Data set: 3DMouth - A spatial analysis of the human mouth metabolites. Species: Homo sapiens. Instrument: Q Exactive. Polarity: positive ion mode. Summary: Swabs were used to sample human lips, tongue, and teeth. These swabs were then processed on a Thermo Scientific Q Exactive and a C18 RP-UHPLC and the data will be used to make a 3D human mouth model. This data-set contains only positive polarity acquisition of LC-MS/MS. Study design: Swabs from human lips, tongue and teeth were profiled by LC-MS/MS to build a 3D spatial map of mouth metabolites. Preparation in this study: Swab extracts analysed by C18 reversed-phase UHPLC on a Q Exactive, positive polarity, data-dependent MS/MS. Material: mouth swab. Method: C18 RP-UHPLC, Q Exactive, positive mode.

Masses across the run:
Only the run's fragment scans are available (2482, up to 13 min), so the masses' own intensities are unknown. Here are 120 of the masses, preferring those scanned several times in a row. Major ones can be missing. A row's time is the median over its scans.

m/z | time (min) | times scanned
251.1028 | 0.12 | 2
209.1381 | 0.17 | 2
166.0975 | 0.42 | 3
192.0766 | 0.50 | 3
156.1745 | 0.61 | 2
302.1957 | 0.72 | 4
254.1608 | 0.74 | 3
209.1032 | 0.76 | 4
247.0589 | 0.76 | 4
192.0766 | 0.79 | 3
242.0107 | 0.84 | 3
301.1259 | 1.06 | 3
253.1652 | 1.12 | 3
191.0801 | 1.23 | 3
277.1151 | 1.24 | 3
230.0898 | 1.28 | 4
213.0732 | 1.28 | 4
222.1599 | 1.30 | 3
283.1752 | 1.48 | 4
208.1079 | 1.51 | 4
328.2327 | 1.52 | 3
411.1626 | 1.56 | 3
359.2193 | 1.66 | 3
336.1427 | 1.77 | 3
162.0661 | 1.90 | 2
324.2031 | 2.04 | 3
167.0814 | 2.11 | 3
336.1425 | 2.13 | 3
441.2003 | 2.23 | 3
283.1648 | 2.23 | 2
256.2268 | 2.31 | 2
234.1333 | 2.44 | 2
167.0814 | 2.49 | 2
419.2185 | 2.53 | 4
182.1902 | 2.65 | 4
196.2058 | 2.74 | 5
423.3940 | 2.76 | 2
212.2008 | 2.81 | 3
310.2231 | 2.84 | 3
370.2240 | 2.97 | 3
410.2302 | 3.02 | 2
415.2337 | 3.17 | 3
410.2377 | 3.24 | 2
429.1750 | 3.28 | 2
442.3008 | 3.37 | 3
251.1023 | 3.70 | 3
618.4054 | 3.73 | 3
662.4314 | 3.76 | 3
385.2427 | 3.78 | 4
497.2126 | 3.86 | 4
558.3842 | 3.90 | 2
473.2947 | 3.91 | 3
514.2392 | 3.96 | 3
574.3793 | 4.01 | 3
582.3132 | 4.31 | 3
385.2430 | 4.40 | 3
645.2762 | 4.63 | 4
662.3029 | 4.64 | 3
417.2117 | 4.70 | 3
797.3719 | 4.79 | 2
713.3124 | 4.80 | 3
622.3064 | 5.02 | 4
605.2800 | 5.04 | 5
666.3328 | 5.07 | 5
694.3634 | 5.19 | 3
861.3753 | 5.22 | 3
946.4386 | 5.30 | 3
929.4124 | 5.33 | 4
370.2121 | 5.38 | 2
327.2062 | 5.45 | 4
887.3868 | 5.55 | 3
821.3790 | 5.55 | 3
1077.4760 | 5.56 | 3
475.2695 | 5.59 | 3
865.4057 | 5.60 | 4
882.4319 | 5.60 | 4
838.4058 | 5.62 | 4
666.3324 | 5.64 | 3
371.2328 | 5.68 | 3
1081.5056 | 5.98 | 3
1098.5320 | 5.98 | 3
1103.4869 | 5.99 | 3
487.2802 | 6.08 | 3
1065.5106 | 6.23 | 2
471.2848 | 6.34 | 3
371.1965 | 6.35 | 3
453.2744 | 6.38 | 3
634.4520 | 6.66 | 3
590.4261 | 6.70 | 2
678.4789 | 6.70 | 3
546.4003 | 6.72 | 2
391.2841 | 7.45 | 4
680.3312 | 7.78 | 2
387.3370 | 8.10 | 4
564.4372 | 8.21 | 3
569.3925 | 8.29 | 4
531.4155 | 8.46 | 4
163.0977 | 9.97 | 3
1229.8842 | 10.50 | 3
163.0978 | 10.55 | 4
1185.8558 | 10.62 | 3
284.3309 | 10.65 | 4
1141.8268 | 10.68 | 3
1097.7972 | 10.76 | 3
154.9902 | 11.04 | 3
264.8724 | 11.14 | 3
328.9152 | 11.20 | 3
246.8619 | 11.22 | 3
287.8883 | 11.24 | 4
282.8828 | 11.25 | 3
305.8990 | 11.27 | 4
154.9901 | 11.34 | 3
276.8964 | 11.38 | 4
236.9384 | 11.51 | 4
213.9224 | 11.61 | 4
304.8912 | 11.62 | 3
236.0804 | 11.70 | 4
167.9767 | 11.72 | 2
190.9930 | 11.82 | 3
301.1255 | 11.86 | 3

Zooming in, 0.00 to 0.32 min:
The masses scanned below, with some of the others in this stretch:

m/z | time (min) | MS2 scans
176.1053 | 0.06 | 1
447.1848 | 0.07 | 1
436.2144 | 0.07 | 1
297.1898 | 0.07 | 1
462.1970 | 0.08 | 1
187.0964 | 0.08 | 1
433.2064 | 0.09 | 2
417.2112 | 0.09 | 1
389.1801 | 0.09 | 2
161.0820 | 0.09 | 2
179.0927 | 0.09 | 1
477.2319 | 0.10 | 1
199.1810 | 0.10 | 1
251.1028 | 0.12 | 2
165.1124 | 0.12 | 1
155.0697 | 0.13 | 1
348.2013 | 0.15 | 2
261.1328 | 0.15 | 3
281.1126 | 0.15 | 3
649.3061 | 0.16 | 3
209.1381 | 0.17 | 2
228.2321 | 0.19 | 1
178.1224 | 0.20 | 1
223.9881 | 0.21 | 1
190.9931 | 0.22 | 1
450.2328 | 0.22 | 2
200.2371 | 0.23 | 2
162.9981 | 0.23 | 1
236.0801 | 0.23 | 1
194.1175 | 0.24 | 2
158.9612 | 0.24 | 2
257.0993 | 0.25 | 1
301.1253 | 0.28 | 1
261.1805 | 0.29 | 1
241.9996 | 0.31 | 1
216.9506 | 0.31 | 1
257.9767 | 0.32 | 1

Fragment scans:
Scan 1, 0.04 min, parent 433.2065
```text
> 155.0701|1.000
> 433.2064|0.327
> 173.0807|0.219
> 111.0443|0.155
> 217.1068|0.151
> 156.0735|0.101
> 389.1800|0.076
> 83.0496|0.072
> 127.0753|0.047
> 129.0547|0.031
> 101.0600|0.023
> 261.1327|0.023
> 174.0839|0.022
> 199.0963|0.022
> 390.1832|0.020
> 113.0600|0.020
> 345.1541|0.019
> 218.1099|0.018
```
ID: Tentatively 1,4,7,14,17,20-hexaoxacyclohexacosane-8,13,21,26-tetrone, O=C1CCCCC(=O)OCCOCCOC(=O)CCCCC(=O)OCCOCCO1 (C20H32O10, [M+H]+). Confidence 0.67. Likely class: Carboxylic acids and derivatives.
Candidates for C20H32O10 [M+H]+, with the chance of each: 1,4,7,14,17,20-hexaoxacyclohexacosane-8,13,21,26-tetrone, O=C1CCCCC(=O)OCCOCCOC(=O)CCCCC(=O)OCCOCCO1: 67% | other: 33%
Annotated peaks: 83.0496 C5H7O+ | 111.0443 C6H7O2+ | 127.0753 C7H11O2+ | 217.1068 C10H17O5+ | 389.1800 C18H29O9+ | 433.2064 C20H33O10+ precursor

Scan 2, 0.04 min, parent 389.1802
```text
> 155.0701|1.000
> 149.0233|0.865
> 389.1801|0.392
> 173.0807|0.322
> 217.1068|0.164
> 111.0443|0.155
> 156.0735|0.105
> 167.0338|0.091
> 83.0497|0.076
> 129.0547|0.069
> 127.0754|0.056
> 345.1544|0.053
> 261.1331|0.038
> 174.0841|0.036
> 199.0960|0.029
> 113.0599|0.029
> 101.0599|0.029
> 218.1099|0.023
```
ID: Tentatively 1,4,7,14,17-pentaoxacyclotricosane-8,13,18,23-tetrone, O=C1CCCCC(=O)OCCOC(=O)CCCCC(=O)OCCOCCO1 (C18H28O9, [M+H]+). Confidence 0.65.
Candidates for C18H28O9 [M+H]+, with the chance of each: 1,4,7,14,17-pentaoxacyclotricosane-8,13,18,23-tetrone, O=C1CCCCC(=O)OCCOC(=O)CCCCC(=O)OCCOCCO1: 65% | other: 35%
Annotated peaks: 83.0497 C5H7O+ | 111.0443 C6H7O2+ | 127.0754 C7H11O2+ | 129.0547 C6H9O3+ | 149.0233 C8H5O3+ | 167.0338 C8H7O4+ | 217.1068 C10H17O5+ | 345.1544 C16H25O8+ | 389.1801 C18H29O9+ precursor

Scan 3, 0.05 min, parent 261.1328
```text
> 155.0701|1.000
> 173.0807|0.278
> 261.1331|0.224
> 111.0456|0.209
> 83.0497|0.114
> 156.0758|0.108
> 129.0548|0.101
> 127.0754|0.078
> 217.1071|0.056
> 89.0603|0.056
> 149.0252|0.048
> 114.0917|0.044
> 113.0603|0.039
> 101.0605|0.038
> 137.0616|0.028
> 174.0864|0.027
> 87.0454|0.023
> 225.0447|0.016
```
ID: Likely magnesium adduct ion: MgC12H19N3O2+. Confidence 0.65.

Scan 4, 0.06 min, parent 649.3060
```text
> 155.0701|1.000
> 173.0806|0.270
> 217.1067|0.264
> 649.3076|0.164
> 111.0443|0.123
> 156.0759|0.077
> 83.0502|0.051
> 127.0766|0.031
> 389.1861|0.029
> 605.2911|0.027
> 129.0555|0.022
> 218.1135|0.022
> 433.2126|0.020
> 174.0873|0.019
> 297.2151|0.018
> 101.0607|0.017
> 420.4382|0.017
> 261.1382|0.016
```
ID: Best ion formula, uncertain: C30H49O15+. Confidence 0.66.
Candidates for C30H48O15 [M+H]+, with the chance of each: O=C1CCCCC(=O)OCCOCCOC(=O)CCCCC(=O)OCCOCCOC(=O)CCCCC(=O)OCCOCCO1 (in silico): 22% | other: 78%
Annotated peaks: 83.0502 C5H7O+ | 111.0443 C6H7O2+ | 217.1067 C10H17O5+ | 649.3076 C30H49O15+ precursor

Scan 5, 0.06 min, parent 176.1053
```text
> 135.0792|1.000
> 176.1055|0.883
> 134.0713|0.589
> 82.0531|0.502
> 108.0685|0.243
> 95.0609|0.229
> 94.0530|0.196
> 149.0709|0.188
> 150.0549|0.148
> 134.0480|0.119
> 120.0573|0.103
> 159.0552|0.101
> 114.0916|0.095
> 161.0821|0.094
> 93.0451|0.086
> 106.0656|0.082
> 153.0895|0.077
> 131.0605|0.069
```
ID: Best ion formula, uncertain: C11H14NO+. This scan alone may not settle the call.

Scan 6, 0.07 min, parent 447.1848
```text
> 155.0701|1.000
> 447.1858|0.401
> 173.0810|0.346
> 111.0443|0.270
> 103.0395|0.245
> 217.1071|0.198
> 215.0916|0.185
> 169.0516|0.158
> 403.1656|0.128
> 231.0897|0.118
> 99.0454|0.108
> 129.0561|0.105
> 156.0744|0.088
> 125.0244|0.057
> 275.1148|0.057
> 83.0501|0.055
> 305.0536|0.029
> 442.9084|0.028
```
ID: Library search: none. Formula candidates: C20H31O11+, score 0.27.

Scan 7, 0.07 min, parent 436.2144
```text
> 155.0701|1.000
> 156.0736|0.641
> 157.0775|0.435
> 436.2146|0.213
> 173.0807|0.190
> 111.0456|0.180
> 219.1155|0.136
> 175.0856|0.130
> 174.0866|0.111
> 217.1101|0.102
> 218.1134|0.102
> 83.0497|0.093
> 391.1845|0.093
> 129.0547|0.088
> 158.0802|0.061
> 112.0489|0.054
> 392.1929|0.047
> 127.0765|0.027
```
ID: Likely magnesium adduct ion: MgC16H34N3O9+. Confidence 0.76.

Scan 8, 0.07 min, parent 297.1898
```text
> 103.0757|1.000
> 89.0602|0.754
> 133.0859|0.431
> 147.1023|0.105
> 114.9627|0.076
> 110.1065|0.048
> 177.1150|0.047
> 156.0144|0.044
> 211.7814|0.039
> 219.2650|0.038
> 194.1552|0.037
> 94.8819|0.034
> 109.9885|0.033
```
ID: [M+H]+ of C13H28O7; a weak lead is hexaethylene glycol monomethyl ether, COCCOCCOCCOCCOCCOCCO or something close to it. Confidence 0.52. Likely class: Organooxygen compounds.
Candidates for C13H28O7 [M+H]+, with the chance of each: hexaethylene glycol monomethyl ether, COCCOCCOCCOCCOCCOCCO: 44% | other: 56%
Annotated peaks: 89.0602 C4H9O2+ | 103.0757 C5H11O2+ | 147.1023 C7H15O3+

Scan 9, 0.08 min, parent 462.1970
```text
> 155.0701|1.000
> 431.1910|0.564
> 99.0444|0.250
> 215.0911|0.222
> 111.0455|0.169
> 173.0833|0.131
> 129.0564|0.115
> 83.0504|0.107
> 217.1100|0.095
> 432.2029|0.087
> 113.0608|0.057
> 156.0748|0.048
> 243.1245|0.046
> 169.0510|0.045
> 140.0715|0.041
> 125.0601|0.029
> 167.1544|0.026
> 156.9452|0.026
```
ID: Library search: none. Formula candidates: C20H32NO11+, score 0.57. The first would be C20H28O11 as [M+NH4]+. If C20H32NO11+: fragments: 243.1245 C12H19O5+, 215.0911 C10H15O5+, 169.0510 C8H9O4+, 129.0564 C6H9O3+, 113.0608 C6H9O2+, 111.0455 C6H7O2+, 99.0444 C5H7O2+, 83.0504 C5H7O+.

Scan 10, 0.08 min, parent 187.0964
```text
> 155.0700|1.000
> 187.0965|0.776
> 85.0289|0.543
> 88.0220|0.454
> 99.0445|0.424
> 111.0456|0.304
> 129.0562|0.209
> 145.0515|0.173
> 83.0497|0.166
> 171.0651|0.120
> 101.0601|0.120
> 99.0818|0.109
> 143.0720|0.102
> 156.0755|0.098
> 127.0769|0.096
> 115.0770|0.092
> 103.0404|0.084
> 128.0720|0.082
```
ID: C9H15O4+; most likely C9H14O4 as [M+H]+. No structure assigned. Confidence 0.72.
Candidates for C9H14O4 [M+H]+, with the chance of each: 4-(1-methoxyethoxy)-2,5-dimethylfuran-3-one, COC(C)OC1=C(C)OC(C)C1=O: 16% | other: 84%
Annotated peaks: 83.0497 C5H7O+ | 85.0289 C4H5O2+ | 99.0445 C5H7O2+ | 99.0818 C6H11O+ | 101.0601 C5H9O2+ | 103.0404 C4H7O3+ | 111.0456 C6H7O2+ | 115.0770 C6H11O2+ | 127.0769 C7H11O2+ | 129.0562 C6H9O3+ | 143.0720 C7H11O3+ | 145.0515 C6H9O4+ | 171.0651 C8H11O4+ | 187.0965 C9H15O4+ precursor

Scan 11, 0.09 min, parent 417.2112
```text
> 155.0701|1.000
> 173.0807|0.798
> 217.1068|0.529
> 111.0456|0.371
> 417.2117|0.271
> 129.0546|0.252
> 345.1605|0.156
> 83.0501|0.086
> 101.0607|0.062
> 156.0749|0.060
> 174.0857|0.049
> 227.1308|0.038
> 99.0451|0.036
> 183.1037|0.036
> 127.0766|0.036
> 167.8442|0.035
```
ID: C20H33O9+; most likely C20H32O9 as [M+H]+. No structure assigned. Confidence 0.73.
Candidates for C20H32O9 [M+H]+, with the chance of each: O=C1CCCCC(=O)OCCOCCOC(=O)CCCCC(=O)OCCCCO1 (in silico): 12% | CC1CCOC(=O)CCCCC(=O)OCCOCCOC(=O)CCCCC(=O)O1 (in silico): 3% | other: 85%
Annotated peaks: 83.0501 C5H7O+ | 101.0607 C5H9O2+ | 111.0456 C6H7O2+ | 129.0546 C6H9O3+ | 217.1068 C10H17O5+ | 417.2117 C20H33O9+ precursor

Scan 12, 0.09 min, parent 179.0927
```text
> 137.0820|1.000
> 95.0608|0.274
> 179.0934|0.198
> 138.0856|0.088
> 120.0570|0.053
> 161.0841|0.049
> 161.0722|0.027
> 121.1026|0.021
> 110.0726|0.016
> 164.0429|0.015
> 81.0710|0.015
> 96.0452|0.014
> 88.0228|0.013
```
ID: C8H11N4O+; most likely C8H10N4O as [M+H]+. No structure assigned. Confidence 0.90.
Annotated peaks: 95.0608 C5H7N2+ | 120.0570 C6H6N3+ | 137.0820 C6H9N4+ | 161.0841 C8H9N4+ | 179.0934 C8H11N4O+ precursor

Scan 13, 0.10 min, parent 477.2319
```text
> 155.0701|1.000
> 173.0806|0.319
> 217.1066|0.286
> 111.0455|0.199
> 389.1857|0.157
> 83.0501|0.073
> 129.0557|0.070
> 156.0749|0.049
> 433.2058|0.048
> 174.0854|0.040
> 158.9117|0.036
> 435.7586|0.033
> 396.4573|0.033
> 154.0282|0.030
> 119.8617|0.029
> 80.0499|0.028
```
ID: C22H37O11+; most likely C22H36O11 as [M+H]+. No structure assigned. Confidence 0.77.
Candidates for C22H36O11 [M+H]+, with the chance of each: O=C1CCCCC(=O)OCCOCCOC(=O)CCCCC(=O)OCCOCCOCCO1 (in silico): 20% | other: 80%
Annotated peaks: 83.0501 C5H7O+ | 111.0455 C6H7O2+ | 129.0557 C6H9O3+ | 217.1066 C10H17O5+ | 389.1857 C18H29O9+ | 433.2058 C20H33O10+

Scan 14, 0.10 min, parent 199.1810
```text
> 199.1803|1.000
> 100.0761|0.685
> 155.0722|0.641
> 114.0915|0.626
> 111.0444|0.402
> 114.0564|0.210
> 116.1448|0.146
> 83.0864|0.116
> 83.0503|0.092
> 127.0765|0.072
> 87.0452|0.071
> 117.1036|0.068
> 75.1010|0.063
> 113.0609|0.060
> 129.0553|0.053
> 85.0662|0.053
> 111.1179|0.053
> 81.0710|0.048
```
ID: Best ion formula, uncertain: C11H23N2O+. This scan alone may not settle the call. Confidence 0.71.
Annotated peaks: 81.0710 C6H9+ | 83.0503 C5H7O+ | 83.0864 C6H11+ | 85.0662 C5H9O+ | 100.0761 C5H10NO+ | 111.1179 C8H15+ | 114.0915 C6H12NO+ | 116.1448 C7H18N+ | 117.1036 C5H13N2O+ | 199.1803 C11H23N2O+ precursor

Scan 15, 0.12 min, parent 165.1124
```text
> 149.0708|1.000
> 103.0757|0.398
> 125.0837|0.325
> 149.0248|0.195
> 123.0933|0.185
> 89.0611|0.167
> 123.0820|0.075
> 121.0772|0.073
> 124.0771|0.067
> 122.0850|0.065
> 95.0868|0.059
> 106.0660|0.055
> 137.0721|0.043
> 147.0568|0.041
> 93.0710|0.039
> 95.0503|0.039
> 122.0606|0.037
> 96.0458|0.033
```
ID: The ion is C7H17O4+. Some main peaks are unassigned, so the spectrum may be mixed.

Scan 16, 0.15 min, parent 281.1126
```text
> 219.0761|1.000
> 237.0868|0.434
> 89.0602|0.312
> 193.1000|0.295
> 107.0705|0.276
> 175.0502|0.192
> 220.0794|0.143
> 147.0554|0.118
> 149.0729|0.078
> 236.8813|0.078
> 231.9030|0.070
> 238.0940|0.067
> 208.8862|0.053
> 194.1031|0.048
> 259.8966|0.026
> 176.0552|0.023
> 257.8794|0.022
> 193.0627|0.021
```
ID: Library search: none. Formula candidates: C13H17N2O5+, score 0.24. By mass alone: 107.0705 C4H11O3+, 89.0602 C4H9O2+. Commonly read as 89.0602 (polyethylene glycol unit), though other structures fit.

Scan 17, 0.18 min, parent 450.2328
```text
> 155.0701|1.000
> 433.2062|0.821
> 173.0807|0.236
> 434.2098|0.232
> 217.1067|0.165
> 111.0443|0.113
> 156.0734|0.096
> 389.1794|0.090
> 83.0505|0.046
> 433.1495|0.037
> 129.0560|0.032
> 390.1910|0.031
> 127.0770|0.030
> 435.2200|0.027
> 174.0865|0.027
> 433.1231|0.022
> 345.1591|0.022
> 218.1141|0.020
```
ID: [M+NH4]+ of C20H32O10, probably 1,4,7,14,17,20-hexaoxacyclohexacosane-8,13,21,26-tetrone, O=C1CCCCC(=O)OCCOCCOC(=O)CCCCC(=O)OCCOCCO1. Confidence 0.74. Likely class: Carboxylic acids and derivatives.
Candidates for C20H32O10 [M+NH4]+, with the chance of each: 1,4,7,14,17,20-hexaoxacyclohexacosane-8,13,21,26-tetrone, O=C1CCCCC(=O)OCCOCCOC(=O)CCCCC(=O)OCCOCCO1: 74% | other: 26%
Annotated peaks: 83.0505 C5H7O+ | 111.0443 C6H7O2+ | 217.1067 C10H17O5+ | 389.1794 C18H29O9+ | 433.2062 C20H33O10+

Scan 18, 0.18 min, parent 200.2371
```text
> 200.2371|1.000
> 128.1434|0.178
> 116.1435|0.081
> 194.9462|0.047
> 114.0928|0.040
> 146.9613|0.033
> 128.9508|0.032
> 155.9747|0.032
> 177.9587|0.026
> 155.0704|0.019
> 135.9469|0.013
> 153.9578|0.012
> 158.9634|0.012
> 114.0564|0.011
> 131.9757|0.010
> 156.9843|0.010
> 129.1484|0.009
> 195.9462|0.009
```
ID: Best ion formula, uncertain: C13H30N+. Confidence 0.89. Likely class: Organonitrogen compounds. This scan alone may not settle the call.
Annotated peaks: 116.1435 C7H18N+ | 128.1434 C8H18N+ | 200.2371 C13H30N+ precursor

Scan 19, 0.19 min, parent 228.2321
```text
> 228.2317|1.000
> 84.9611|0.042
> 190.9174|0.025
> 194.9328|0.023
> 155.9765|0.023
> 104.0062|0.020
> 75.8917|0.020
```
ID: Best ion formula, uncertain: C14H30NO+. This scan alone may not settle the call.

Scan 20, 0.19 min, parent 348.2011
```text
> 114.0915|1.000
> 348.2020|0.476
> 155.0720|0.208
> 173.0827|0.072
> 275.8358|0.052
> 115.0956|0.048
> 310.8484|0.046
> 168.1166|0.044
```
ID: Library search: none. Formula candidates: C16H30NO7+, score 0.35.

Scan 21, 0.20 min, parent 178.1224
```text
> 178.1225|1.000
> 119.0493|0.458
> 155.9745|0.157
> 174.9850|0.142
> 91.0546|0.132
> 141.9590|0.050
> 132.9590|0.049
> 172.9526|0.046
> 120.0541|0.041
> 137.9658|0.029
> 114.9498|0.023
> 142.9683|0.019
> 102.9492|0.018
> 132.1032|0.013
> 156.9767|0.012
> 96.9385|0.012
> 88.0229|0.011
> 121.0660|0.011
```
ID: The ion is C11H16NO+. This scan alone may not settle the call. Confidence 0.98.
Annotated peaks: 91.0546 C7H7+ | 119.0493 C8H7O+ | 178.1225 C11H16NO+ precursor

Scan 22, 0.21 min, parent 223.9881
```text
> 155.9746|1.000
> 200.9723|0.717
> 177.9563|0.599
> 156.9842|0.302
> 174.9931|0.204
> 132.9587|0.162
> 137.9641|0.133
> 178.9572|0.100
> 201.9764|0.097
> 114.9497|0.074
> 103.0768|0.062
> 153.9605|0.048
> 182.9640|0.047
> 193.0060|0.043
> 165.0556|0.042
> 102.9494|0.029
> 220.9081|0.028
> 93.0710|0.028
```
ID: Reads as inorganic or metal-containing ion. Confidence 0.80.

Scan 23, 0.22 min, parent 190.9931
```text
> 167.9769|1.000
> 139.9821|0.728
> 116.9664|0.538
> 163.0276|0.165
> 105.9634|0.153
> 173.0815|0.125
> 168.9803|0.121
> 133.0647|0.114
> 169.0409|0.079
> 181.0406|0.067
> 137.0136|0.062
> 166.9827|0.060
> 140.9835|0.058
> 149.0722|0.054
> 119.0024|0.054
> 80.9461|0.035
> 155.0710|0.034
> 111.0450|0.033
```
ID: Reads as inorganic or metal-containing ion. Confidence 0.80.

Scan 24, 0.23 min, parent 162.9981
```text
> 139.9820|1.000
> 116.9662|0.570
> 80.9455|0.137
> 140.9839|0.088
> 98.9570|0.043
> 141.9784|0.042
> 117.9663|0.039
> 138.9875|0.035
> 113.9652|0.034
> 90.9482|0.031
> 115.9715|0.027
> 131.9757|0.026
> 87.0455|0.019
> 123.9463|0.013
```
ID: Reads as inorganic or metal-containing ion. Confidence 0.80.

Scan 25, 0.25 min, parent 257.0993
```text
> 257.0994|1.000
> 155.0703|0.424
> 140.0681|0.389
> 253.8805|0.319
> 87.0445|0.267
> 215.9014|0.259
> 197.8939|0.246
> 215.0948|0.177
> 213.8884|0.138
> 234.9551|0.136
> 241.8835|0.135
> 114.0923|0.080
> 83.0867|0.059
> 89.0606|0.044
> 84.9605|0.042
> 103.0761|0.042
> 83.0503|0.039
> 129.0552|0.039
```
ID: Best ion formula, uncertain: C10H18NaO6+. This ion alone may not settle the call. Some main peaks are unassigned, so the spectrum may be mixed.

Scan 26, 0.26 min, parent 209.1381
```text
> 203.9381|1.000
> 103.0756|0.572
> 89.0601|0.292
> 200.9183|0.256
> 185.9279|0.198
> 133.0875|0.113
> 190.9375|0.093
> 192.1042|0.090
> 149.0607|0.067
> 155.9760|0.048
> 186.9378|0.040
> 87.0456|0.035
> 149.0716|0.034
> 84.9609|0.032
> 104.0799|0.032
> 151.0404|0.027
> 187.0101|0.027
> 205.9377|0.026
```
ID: The ion is C9H21O5+. Some main peaks are unassigned, so the spectrum may be mixed.

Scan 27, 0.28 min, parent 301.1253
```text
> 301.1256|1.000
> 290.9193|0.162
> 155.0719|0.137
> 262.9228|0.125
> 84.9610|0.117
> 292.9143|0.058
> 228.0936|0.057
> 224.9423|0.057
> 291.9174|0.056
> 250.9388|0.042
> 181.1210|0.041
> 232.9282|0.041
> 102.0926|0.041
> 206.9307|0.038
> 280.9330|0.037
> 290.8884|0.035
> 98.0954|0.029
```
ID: Best ion formula, uncertain: C12H22NaO7+. This scan alone may not settle the call.

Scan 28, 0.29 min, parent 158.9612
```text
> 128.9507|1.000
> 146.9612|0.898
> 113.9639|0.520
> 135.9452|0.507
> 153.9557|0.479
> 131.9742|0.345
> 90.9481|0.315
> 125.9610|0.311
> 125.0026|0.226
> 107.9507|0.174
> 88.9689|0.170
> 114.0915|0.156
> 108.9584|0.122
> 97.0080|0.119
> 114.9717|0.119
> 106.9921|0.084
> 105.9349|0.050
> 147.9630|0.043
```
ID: Reads as inorganic or metal-containing ion. Confidence 0.80.

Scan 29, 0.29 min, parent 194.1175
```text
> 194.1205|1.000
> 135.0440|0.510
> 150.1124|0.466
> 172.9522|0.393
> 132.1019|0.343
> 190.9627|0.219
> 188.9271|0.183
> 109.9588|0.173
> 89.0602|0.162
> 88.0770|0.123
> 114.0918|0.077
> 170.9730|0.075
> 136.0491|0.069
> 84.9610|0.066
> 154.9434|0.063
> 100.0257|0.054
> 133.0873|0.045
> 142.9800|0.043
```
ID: Best ion formula, uncertain: C11H16NO2+.

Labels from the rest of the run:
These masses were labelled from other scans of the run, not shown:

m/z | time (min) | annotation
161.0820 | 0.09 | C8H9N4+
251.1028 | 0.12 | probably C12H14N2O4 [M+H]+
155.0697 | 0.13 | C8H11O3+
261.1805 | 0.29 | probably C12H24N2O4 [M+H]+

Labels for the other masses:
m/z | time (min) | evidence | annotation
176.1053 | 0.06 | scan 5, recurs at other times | tentatively C11H14NO+ (perhaps background, or a peak's tail)
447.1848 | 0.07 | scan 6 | not assigned
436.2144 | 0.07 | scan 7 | probably a magnesium adduct ion
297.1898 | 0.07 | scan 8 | tentatively hexaethylene glycol monomethyl ether or an isomer, C13H28O7 [M+H]+, usually a lab contaminant
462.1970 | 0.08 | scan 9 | not assigned
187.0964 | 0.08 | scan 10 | probably C9H14O4 [M+H]+
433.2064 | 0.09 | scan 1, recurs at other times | tentatively 1,4,7,14,17,20-hexaoxacyclohexacosane-8,13,21,26-tetrone, C20H32O10 [M+H]+, usually a lab contaminant (perhaps background, or a peak's tail)
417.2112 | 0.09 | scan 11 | probably C20H32O9 [M+H]+
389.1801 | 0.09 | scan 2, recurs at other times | tentatively 1,4,7,14,17-pentaoxacyclotricosane-8,13,18,23-tetrone, C18H28O9 [M+H]+, usually a lab contaminant (perhaps background, or a peak's tail)
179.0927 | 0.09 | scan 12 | probably C8H10N4O [M+H]+
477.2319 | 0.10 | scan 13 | probably C22H36O11 [M+H]+
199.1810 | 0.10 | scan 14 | tentatively C11H23N2O+
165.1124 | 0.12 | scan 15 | probably C7H17O4+ (the spectrum may be mixed)
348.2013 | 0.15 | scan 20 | not assigned
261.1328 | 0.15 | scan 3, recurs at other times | probably a magnesium adduct ion (perhaps background, or a peak's tail)
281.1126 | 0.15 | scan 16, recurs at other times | not assigned (perhaps background, or a peak's tail)
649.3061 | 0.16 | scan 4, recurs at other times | tentatively C30H49O15+ (perhaps background, or a peak's tail)
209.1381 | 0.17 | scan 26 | probably C9H21O5+ (the spectrum may be mixed)
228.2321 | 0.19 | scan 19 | tentatively C14H30NO+
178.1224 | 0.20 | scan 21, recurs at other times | probably C11H16NO+ (perhaps background, or a peak's tail)
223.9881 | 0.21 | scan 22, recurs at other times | probably an inorganic or metal-containing ion (perhaps background, or a peak's tail)
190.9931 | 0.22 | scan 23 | probably an inorganic or metal-containing ion
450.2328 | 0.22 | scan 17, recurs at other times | likely 1,4,7,14,17,20-hexaoxacyclohexacosane-8,13,21,26-tetrone, C20H32O10 [M+NH4]+, usually a lab contaminant (perhaps background, or a peak's tail)
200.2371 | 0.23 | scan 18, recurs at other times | tentatively C13H30N+ (perhaps background, or a peak's tail)
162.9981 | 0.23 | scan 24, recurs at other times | probably an inorganic or metal-containing ion (perhaps background, or a peak's tail)
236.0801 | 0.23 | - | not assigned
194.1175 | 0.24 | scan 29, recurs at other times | tentatively C11H16NO2+ (perhaps background, or a peak's tail)
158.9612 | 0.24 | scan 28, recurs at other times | probably an inorganic or metal-containing ion (perhaps background, or a peak's tail)
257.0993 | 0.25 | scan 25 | tentatively C10H18NaO6+ (the spectrum may be mixed)
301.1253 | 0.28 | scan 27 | tentatively C12H22NaO7+
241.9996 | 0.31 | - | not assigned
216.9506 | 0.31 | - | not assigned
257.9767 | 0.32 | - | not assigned